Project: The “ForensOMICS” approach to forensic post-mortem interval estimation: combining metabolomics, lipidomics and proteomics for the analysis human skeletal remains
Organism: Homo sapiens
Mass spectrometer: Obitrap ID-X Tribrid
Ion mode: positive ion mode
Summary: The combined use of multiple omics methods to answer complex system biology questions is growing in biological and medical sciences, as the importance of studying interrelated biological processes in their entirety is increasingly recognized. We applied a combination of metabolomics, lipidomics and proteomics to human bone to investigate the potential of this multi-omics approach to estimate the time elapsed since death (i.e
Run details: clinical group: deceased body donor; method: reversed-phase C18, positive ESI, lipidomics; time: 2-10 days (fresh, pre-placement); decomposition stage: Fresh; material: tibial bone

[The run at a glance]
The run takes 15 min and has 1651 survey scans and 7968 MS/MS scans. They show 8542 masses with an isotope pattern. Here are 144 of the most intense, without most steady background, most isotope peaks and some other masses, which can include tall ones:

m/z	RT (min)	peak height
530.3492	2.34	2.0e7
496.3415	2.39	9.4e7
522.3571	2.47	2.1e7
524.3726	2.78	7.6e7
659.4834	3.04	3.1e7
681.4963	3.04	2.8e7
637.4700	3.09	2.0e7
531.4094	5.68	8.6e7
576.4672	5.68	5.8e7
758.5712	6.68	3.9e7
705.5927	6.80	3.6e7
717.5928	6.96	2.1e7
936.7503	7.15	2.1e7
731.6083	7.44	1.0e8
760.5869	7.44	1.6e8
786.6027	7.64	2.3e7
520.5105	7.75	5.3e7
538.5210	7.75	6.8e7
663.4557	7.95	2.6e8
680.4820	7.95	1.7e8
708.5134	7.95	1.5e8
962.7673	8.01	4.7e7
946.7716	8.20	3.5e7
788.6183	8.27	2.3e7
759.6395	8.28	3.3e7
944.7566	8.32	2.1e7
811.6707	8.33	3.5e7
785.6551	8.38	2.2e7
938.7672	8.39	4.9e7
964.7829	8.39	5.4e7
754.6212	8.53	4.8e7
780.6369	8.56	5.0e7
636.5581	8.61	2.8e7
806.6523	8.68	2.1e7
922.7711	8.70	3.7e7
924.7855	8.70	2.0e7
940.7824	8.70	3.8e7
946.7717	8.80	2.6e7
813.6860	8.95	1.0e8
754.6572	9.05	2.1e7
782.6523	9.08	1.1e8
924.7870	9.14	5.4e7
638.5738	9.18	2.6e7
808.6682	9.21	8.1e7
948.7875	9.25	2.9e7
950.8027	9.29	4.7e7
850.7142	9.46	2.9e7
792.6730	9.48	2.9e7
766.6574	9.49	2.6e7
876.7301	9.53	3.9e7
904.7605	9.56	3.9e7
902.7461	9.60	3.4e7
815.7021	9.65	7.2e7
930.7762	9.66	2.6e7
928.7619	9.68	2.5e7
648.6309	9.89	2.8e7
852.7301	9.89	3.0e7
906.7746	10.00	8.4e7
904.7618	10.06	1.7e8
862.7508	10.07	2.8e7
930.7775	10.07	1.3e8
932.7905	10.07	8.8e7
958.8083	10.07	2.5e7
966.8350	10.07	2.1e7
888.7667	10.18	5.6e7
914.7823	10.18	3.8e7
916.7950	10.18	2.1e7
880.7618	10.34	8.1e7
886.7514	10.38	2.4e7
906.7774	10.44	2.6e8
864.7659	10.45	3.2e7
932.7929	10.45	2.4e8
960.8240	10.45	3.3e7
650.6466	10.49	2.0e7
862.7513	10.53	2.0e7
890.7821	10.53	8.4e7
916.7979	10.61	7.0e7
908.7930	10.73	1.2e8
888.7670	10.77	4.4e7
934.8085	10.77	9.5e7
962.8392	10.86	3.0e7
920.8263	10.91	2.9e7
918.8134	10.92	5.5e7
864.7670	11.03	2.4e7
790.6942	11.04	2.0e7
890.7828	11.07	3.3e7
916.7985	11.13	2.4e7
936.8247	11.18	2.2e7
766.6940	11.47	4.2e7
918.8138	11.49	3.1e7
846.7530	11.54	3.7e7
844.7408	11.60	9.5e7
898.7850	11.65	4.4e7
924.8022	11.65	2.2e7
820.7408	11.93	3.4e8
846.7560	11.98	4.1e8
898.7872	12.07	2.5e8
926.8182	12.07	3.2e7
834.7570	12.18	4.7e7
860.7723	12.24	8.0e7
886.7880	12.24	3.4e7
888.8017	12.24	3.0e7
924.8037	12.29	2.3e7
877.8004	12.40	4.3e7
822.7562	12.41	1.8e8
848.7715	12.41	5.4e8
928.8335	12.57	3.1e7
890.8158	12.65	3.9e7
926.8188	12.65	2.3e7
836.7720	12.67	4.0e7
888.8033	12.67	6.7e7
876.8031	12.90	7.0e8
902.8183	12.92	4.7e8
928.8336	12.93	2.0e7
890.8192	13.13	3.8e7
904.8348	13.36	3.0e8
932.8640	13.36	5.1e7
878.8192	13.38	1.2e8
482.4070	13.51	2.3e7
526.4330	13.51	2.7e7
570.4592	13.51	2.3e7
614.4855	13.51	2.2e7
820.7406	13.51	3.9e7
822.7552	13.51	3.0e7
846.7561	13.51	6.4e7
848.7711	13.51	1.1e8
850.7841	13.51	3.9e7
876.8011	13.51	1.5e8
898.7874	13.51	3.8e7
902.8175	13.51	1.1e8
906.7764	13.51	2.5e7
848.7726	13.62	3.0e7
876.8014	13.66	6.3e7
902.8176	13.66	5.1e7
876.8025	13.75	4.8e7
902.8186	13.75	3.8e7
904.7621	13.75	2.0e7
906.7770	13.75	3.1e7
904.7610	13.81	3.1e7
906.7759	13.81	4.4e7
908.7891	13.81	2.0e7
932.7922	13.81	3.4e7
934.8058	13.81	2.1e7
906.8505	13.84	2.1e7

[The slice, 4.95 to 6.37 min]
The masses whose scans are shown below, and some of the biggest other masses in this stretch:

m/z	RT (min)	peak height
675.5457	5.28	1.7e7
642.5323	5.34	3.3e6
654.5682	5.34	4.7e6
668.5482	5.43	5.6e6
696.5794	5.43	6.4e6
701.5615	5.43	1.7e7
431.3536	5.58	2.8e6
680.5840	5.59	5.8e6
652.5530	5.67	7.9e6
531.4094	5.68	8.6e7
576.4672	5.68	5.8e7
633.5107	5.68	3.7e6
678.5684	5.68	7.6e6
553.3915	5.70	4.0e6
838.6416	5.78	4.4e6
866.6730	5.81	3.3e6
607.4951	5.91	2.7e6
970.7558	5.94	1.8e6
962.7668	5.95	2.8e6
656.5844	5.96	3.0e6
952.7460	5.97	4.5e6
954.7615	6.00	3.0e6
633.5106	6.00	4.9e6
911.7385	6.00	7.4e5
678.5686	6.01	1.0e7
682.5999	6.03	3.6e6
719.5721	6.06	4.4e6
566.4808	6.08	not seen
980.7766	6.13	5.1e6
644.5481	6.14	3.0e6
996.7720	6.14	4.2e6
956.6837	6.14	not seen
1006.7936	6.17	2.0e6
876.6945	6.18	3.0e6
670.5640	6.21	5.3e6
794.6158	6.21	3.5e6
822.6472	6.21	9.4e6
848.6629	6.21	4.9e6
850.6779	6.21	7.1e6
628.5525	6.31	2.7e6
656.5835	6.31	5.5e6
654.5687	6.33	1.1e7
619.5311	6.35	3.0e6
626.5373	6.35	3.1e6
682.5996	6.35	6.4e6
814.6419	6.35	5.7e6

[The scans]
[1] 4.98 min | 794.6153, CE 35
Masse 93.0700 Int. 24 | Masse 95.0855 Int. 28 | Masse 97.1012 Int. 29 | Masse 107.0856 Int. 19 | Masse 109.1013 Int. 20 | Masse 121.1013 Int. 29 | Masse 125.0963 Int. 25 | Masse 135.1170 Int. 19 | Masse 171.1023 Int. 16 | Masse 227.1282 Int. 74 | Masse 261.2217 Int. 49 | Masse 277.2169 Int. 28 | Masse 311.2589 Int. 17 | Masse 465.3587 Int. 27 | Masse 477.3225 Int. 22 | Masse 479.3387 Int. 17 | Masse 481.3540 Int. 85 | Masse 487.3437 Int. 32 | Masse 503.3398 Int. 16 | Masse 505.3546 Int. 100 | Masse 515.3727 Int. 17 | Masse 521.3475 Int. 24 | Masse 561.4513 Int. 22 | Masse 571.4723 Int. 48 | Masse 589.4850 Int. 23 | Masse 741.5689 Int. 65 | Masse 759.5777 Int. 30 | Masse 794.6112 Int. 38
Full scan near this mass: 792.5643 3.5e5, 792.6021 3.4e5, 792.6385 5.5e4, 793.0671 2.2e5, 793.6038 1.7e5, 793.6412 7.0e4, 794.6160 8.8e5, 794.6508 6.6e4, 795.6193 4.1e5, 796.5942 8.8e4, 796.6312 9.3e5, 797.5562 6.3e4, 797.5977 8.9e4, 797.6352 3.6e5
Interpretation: Ion formula probably C46H84NO9+. Another ion of the same compound would help confirm this.
Assigned peaks: 794.6112 C46H84NO9+ precursor | 759.5777 C46H79O8+ loss of H2O + NH3 | 741.5689 C46H77O7+ loss of 2 H2O + NH3 | 589.4850 C37H65O5+ | 571.4723 C37H63O4+ | 561.4513 C35H61O5+ | 521.3475 C30H49O7+ | 505.3546 C30H49O6+ | 481.3540 C28H49O6+ | 479.3387 C28H47O6+ | 477.3225 C28H45O6+ | 465.3587 C28H49O5+ | 311.2589 C19H35O3+ | 277.2169 C18H29O2+ | 261.2217 C18H29O+ | 227.1282 C12H19O4+ | 171.1023 C9H15O3+ | 125.0963 C8H13O+ | 109.1013 C8H13+ | 107.0856 C8H11+ | 97.1012 C7H13+ | 95.0855 C7H11+ | 93.0700 C7H9+

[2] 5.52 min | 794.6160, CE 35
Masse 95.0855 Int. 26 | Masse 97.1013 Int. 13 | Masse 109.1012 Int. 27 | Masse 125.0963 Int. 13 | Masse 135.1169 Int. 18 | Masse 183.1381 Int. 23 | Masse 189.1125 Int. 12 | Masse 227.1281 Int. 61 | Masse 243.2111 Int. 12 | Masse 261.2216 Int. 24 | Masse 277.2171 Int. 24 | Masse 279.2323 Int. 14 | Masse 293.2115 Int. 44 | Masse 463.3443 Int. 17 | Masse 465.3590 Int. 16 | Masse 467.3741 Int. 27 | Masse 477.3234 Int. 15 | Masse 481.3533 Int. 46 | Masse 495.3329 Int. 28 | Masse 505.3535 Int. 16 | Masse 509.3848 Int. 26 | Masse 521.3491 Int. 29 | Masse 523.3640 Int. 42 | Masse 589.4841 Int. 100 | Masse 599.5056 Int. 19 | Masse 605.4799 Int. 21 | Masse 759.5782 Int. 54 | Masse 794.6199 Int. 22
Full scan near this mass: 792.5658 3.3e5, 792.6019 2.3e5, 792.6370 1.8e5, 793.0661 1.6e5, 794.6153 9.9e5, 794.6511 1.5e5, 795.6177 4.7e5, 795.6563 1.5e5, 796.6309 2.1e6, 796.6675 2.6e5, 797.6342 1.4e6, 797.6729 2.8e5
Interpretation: Neutral losses: H2O + NH3 to 759.5782. Low-mass fragments fit 125.0963 C8H13O+, 109.1012 C8H13+, 97.1013 C7H13+, 95.0855 C7H11+.

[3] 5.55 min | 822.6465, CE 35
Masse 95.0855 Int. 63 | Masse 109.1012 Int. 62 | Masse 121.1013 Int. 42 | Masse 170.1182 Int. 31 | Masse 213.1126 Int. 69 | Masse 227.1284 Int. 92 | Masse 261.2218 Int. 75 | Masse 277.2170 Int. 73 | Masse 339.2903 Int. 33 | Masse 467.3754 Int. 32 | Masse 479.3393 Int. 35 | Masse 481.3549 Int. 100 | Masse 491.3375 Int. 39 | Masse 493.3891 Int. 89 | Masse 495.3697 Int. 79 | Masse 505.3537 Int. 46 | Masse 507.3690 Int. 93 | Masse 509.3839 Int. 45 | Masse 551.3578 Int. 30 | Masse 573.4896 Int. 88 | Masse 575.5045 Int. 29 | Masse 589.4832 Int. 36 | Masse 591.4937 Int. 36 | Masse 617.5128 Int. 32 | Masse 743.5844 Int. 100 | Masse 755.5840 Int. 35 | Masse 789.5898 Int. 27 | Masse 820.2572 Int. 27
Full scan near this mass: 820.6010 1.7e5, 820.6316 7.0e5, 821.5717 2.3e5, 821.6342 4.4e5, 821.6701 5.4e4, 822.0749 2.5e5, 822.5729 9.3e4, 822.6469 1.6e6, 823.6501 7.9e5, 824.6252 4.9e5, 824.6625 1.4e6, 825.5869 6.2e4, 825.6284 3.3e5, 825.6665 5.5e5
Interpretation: Low-mass fragments fit 170.1182 C9H16NO2+, 109.1012 C8H13+, 95.0855 C7H11+.

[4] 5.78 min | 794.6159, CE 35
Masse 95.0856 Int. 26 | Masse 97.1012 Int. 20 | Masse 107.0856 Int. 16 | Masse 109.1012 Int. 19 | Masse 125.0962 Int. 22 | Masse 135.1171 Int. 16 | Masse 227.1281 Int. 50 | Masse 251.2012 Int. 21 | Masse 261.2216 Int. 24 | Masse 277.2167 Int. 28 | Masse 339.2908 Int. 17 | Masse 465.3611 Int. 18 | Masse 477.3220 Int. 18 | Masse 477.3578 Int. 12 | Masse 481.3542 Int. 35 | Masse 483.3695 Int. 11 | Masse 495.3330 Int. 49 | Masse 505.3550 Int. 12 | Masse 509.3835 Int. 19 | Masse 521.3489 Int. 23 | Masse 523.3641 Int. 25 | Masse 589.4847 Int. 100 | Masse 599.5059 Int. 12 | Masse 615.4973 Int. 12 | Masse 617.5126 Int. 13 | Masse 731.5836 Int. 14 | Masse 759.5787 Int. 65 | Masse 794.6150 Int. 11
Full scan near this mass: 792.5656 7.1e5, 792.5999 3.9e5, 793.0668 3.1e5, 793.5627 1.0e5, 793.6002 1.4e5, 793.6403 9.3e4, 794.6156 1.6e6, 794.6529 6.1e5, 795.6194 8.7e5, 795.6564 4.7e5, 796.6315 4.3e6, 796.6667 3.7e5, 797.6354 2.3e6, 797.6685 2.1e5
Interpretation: Neutral losses: H2O + NH3 to 759.5787. Low-mass fragments fit 125.0962 C8H13O+, 109.1012 C8H13+, 107.0856 C8H11+, 97.1012 C7H13+, 95.0856 C7H11+.

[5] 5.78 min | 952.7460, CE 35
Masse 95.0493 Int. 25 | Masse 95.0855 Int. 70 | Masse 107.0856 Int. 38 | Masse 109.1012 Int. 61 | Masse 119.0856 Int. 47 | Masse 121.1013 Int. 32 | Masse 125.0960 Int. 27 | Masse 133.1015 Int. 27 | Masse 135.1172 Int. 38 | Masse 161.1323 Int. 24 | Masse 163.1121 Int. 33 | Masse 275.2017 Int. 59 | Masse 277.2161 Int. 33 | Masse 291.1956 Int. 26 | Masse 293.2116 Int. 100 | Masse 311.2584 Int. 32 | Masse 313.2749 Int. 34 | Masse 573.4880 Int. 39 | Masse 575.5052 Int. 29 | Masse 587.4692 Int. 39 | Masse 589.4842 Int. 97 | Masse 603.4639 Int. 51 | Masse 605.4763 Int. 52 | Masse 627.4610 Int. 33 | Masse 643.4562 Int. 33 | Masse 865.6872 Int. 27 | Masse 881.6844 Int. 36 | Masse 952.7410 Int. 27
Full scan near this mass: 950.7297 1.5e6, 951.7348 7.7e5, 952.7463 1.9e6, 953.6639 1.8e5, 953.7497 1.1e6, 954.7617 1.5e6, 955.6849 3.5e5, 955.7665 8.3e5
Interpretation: Low-mass fragments fit 163.1121 C11H15O+, 161.1323 C12H17+, 133.1015 C10H13+, 125.0960 C8H13O+, 119.0856 C9H11+, 109.1012 C8H13+, 107.0856 C8H11+, 95.0855 C7H11+, 95.0493 C6H7O+.

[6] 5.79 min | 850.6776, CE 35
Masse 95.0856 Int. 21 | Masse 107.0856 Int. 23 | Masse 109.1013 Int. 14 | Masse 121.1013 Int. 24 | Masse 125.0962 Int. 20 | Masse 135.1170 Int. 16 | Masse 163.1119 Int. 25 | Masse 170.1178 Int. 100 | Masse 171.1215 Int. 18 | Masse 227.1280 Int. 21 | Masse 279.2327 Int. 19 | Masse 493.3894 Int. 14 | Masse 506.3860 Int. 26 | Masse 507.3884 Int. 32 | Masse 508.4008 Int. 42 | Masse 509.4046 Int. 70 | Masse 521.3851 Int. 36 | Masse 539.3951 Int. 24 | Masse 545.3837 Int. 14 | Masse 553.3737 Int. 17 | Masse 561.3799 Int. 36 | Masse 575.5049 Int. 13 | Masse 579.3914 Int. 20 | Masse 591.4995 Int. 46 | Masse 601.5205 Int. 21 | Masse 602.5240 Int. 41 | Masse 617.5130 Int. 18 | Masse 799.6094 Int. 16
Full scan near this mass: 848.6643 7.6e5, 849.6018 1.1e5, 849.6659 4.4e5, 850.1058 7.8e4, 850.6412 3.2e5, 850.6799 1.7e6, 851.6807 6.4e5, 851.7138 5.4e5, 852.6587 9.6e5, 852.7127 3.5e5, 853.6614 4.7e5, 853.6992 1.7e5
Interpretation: Low-mass fragments fit 170.1178 C9H16NO2+, 163.1119 C11H15O+, 125.0962 C8H13O+, 109.1013 C8H13+, 107.0856 C8H11+, 95.0856 C7H11+.

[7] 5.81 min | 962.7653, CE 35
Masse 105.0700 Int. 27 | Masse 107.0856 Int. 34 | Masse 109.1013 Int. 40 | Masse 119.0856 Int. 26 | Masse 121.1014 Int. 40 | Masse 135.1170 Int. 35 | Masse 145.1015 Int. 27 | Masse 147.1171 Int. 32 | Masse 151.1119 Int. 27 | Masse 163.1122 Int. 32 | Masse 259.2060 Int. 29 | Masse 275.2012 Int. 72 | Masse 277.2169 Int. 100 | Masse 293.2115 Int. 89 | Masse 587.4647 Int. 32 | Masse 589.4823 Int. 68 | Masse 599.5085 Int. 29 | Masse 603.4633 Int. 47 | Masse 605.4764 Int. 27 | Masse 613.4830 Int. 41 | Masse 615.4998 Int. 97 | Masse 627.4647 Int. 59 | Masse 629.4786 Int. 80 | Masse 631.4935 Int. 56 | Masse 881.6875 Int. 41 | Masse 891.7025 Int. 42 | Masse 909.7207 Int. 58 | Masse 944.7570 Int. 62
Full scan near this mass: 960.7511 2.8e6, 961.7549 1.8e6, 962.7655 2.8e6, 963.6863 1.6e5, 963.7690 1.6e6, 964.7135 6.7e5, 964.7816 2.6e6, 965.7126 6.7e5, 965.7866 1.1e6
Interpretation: Low-mass fragments fit 163.1122 C11H15O+, 151.1119 C10H15O+, 147.1171 C11H15+, 145.1015 C11H13+, 119.0856 C9H11+, 109.1013 C8H13+, 107.0856 C8H11+, 105.0700 C8H9+.

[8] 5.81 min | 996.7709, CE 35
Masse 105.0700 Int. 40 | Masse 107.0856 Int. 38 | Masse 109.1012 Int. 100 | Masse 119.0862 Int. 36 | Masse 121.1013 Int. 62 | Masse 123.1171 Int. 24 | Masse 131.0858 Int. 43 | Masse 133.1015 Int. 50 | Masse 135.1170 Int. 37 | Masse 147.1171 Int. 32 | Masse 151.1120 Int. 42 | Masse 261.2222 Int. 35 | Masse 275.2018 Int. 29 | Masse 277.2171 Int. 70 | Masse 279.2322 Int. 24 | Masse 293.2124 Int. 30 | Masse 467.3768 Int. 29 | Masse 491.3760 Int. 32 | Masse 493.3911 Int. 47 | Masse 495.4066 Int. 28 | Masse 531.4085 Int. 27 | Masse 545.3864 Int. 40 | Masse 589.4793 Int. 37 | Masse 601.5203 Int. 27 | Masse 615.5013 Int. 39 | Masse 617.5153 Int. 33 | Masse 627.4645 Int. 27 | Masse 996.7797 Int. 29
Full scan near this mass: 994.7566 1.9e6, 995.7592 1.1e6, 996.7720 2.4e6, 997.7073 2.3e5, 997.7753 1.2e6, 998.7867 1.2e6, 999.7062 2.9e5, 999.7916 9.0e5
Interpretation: Low-mass fragments fit 151.1120 C10H15O+, 147.1171 C11H15+, 133.1015 C10H13+, 131.0858 C10H11+, 123.1171 C9H15+, 119.0862 C9H11+, 109.1012 C8H13+, 107.0856 C8H11+, 105.0700 C8H9+.

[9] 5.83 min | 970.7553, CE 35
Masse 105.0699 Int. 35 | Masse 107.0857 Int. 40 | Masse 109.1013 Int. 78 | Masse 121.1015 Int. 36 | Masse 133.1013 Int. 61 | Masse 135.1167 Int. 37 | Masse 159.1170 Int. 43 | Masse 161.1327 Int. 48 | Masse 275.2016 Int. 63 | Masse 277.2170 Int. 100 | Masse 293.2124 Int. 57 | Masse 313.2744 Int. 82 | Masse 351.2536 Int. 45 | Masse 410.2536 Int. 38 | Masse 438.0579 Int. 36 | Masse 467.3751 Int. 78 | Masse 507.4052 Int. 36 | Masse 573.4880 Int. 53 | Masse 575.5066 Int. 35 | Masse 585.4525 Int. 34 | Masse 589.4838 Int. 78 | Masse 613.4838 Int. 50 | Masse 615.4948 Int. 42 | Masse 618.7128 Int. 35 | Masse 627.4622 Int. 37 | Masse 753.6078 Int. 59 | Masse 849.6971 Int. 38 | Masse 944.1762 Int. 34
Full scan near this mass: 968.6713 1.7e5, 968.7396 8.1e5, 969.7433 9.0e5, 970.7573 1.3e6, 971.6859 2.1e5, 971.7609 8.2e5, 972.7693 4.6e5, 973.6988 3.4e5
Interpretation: Low-mass fragments fit 161.1327 C12H17+, 159.1170 C12H15+, 133.1013 C10H13+, 109.1013 C8H13+, 107.0857 C8H11+, 105.0699 C8H9+.

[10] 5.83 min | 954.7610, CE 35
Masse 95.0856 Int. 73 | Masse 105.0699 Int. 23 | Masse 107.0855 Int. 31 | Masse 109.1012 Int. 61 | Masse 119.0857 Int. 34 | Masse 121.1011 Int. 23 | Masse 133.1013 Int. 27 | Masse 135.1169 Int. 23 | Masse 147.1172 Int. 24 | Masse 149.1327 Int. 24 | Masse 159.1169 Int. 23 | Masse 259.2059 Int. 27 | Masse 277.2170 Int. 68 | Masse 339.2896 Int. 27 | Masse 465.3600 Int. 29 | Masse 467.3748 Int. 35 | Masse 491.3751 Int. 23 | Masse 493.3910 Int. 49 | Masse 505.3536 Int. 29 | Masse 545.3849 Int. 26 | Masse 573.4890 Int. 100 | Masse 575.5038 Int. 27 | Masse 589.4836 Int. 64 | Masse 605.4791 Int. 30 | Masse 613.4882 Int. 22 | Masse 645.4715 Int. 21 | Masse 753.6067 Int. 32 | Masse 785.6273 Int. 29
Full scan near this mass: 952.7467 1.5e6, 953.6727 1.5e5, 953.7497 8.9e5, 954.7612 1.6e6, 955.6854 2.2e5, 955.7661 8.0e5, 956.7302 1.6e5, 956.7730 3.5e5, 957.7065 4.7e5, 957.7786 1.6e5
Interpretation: Low-mass fragments fit 159.1169 C12H15+, 149.1327 C11H17+, 147.1172 C11H15+, 133.1013 C10H13+, 119.0857 C9H11+, 109.1012 C8H13+, 107.0855 C8H11+, 105.0699 C8H9+, 95.0856 C7H11+.

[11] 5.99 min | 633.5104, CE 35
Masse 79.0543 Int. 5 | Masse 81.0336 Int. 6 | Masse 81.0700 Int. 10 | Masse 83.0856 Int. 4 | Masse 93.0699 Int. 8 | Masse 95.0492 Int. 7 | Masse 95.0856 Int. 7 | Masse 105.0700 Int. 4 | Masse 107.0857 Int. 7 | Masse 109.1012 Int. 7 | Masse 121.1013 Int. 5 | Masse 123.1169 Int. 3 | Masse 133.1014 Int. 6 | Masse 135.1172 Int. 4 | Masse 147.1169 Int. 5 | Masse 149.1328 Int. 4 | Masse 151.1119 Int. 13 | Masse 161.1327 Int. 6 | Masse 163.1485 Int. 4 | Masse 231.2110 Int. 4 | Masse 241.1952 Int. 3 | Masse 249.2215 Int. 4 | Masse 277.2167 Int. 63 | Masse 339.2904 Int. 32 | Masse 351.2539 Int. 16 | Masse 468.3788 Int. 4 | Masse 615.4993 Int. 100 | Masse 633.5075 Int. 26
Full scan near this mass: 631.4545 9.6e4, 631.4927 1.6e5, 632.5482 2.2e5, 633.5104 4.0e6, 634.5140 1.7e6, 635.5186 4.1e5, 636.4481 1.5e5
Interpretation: Composition C39H69O6+; not identified further. Class: Glycerolipids.
Assigned peaks: 633.5075 C39H69O6+ precursor | 615.4993 C39H67O5+ loss of H2O | 351.2539 C21H35O4+ | 339.2904 C21H39O3+ | 277.2167 C18H29O2+ | 161.1327 C12H17+ | 151.1119 C10H15O+ | 149.1328 C11H17+ | 147.1169 C11H15+ | 133.1014 C10H13+ | 109.1012 C8H13+ | 107.0857 C8H11+ | 105.0700 C8H9+ | 95.0856 C7H11+ | 95.0492 C6H7O+ | 93.0699 C7H9+ | 81.0700 C6H9+ | 81.0336 C5H5O+ | 79.0543 C6H7+

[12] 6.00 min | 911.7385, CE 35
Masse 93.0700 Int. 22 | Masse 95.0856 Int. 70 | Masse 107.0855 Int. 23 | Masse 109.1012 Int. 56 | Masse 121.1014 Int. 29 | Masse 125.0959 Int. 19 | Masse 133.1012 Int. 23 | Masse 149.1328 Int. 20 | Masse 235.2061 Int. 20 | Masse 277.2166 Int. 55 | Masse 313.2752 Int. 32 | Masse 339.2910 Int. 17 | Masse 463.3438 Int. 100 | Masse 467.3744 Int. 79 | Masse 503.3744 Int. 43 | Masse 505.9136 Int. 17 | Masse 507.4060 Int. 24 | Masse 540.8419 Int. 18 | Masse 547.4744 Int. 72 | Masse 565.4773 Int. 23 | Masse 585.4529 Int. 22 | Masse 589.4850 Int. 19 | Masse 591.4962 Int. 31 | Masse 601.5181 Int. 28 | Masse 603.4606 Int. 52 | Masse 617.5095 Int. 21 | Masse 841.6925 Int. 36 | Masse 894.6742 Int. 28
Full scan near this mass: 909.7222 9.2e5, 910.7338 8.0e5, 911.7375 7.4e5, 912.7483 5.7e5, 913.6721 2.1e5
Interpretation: Low-mass fragments fit 149.1328 C11H17+, 133.1012 C10H13+, 109.1012 C8H13+, 107.0855 C8H11+, 95.0856 C7H11+, 93.0700 C7H9+.

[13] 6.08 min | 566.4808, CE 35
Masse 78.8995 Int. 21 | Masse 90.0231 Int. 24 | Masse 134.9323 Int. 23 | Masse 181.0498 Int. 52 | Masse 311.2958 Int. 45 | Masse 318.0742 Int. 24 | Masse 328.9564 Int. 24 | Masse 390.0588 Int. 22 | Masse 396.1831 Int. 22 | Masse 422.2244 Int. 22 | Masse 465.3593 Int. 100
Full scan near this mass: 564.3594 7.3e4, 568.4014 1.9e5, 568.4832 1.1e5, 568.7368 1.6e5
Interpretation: C34H64NO5+; most likely C34H60O5 as [M+NH4]+. No structure assigned. A better scan would help confirm this.
Assigned peaks: 465.3593 C28H49O5+ | 311.2958 C20H39O2+ | 181.0498 C9H9O4+

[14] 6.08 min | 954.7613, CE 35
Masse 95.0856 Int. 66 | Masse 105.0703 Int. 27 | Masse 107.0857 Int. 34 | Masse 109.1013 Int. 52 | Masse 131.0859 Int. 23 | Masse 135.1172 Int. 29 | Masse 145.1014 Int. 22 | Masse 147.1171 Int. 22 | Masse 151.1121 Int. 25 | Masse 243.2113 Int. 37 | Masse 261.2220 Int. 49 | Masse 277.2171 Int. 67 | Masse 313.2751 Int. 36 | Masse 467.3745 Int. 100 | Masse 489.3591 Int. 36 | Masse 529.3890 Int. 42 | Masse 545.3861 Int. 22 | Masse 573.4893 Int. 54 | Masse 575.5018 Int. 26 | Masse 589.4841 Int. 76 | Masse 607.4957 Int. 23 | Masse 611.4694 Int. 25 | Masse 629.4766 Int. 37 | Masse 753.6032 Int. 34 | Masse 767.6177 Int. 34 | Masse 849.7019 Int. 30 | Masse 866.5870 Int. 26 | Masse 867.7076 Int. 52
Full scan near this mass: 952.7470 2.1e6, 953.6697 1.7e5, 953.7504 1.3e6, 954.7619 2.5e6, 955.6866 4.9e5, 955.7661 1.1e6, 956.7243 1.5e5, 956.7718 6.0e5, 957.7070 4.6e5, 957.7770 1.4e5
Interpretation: Low-mass fragments fit 151.1121 C10H15O+, 147.1171 C11H15+, 145.1014 C11H13+, 131.0859 C10H11+, 109.1013 C8H13+, 107.0857 C8H11+, 105.0703 C8H9+, 95.0856 C7H11+.

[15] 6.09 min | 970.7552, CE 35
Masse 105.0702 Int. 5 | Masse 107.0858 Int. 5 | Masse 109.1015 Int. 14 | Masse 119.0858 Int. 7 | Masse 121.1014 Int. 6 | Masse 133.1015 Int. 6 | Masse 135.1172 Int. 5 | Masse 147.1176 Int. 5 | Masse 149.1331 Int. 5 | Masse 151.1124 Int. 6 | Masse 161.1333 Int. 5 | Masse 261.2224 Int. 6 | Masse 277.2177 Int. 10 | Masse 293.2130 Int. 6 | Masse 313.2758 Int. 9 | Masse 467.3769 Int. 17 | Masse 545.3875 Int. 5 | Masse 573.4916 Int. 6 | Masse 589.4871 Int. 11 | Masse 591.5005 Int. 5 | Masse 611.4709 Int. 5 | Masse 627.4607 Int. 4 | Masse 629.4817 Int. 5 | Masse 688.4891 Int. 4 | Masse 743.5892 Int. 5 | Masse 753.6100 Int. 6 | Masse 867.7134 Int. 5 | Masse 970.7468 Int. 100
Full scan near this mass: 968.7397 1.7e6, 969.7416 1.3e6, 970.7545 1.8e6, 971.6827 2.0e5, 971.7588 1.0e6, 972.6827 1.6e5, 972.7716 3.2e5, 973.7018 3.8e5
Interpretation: Low-mass fragments fit 161.1333 C12H17+, 151.1124 C10H15O+, 149.1331 C11H17+, 147.1176 C11H15+, 133.1015 C10H13+, 119.0858 C9H11+, 109.1015 C8H13+, 107.0858 C8H11+, 105.0702 C8H9+.

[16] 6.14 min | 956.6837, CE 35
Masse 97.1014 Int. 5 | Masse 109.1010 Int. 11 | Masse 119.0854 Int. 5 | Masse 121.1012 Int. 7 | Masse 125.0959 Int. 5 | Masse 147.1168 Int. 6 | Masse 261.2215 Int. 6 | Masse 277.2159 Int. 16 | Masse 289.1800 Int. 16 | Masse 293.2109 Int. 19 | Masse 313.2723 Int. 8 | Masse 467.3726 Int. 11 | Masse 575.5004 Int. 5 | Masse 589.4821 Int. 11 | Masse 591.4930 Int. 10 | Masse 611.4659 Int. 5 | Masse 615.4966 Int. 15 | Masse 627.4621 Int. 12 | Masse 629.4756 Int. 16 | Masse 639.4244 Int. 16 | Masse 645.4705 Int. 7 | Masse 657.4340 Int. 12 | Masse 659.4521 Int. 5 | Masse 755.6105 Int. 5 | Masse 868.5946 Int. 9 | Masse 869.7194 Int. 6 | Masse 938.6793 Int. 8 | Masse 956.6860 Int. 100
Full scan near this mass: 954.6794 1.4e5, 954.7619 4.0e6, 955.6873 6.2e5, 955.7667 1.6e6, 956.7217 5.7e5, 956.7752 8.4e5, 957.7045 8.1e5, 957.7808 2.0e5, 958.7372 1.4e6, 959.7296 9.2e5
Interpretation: Low-mass fragments fit 147.1168 C11H15+, 119.0854 C9H11+, 109.1010 C8H13+, 97.1014 C7H13+.

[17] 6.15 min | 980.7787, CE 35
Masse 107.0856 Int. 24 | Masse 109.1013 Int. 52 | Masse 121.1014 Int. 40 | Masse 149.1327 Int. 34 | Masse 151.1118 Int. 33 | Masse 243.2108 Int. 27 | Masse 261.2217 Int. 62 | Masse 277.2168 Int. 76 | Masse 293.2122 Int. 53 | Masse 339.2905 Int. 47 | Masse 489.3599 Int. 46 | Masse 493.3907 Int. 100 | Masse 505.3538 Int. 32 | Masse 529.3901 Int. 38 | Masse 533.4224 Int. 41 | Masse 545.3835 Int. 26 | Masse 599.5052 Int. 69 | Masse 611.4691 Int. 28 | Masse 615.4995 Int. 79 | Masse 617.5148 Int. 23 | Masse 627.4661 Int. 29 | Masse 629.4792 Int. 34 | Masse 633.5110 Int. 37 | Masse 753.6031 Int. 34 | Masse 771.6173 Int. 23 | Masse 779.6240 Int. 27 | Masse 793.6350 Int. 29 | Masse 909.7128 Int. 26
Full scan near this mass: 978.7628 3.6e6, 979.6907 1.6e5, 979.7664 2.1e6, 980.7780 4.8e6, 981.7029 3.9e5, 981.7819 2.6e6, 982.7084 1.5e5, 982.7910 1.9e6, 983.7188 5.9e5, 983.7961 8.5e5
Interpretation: Low-mass fragments fit 151.1118 C10H15O+, 149.1327 C11H17+, 109.1013 C8H13+, 107.0856 C8H11+.

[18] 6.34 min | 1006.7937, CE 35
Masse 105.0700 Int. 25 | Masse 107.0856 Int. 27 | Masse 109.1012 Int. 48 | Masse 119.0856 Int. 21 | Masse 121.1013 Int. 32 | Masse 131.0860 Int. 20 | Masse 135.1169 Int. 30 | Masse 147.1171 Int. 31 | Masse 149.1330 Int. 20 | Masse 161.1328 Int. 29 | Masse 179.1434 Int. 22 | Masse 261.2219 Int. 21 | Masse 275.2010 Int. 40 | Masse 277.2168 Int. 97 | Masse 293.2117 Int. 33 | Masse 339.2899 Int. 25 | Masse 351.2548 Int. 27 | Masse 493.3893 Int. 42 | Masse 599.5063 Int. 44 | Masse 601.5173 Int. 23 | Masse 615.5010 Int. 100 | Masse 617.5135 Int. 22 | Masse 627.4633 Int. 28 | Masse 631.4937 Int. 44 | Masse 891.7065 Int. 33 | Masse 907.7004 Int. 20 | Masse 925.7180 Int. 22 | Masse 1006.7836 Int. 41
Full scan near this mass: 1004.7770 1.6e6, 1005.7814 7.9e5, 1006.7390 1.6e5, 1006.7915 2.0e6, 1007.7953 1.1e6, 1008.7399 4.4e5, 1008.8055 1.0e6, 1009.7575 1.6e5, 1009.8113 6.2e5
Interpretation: Low-mass fragments fit 161.1328 C12H17+, 149.1330 C11H17+, 147.1171 C11H15+, 131.0860 C10H11+, 119.0856 C9H11+, 109.1012 C8H13+, 107.0856 C8H11+, 105.0700 C8H9+.

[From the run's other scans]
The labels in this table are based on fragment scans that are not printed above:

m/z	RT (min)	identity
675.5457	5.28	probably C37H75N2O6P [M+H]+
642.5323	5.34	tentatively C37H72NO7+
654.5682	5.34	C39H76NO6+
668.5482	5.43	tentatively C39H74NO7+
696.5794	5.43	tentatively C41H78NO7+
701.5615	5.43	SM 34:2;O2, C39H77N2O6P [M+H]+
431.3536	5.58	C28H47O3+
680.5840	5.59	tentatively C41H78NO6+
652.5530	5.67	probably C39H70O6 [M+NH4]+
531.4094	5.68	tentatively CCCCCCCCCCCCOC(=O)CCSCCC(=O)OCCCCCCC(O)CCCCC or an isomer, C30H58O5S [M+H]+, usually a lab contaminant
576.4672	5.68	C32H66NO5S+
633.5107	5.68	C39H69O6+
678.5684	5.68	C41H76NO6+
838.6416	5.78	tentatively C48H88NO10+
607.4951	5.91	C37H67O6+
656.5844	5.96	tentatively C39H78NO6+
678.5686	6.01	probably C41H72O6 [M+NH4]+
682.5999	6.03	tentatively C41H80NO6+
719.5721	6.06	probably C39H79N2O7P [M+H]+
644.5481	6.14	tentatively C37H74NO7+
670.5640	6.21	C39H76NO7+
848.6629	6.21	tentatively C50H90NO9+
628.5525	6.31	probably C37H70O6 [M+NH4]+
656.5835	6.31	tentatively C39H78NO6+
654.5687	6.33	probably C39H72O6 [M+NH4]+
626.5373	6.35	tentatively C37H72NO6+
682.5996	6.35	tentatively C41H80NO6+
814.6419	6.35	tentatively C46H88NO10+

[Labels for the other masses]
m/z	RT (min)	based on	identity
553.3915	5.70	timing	probably [M+Na]+ of the molecule that gives 531.4094 (tentatively CCCCCCCCCCCCOC(=O)CCSCCC(=O)OCCCCCCC(O)CCCCC or an isomer), usually a lab contaminant
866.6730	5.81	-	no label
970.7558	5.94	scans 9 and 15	no label
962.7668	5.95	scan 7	no label
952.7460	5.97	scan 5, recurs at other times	no label (perhaps background, or a peak's tail)
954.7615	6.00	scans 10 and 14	no label
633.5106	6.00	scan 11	C39H69O6+
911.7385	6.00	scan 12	no label
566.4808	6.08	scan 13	probably C34H60O5 [M+NH4]+ (not in the survey scan, so doubtful)
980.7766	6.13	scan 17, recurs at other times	no label (perhaps background, or a peak's tail)
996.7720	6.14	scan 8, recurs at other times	no label (perhaps background, or a peak's tail)
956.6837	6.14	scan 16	no label
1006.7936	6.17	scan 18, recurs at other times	no label (perhaps background, or a peak's tail)
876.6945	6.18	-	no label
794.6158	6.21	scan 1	tentatively C46H84NO9+
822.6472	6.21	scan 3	no label
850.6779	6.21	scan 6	no label
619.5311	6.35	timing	probably [M+H-H2O]+ of the molecule that gives 654.5687 (C39H72O6)

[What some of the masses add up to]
- At 5.68 min, 2 masses probably come from one molecule, tentatively CCCCCCCCCCCCOC(=O)CCSCCC(=O)OCCCCCCC(O)CCCCC or an isomer (C30H58O5S), usually a lab contaminant: 531.4094 [M+H]+ and 553.3915 [M+Na]+.
- At 6.33 min, 2 masses probably come from one molecule, C39H72O6: 654.5687 [M+NH4]+ and 619.5311 [M+H-H2O]+.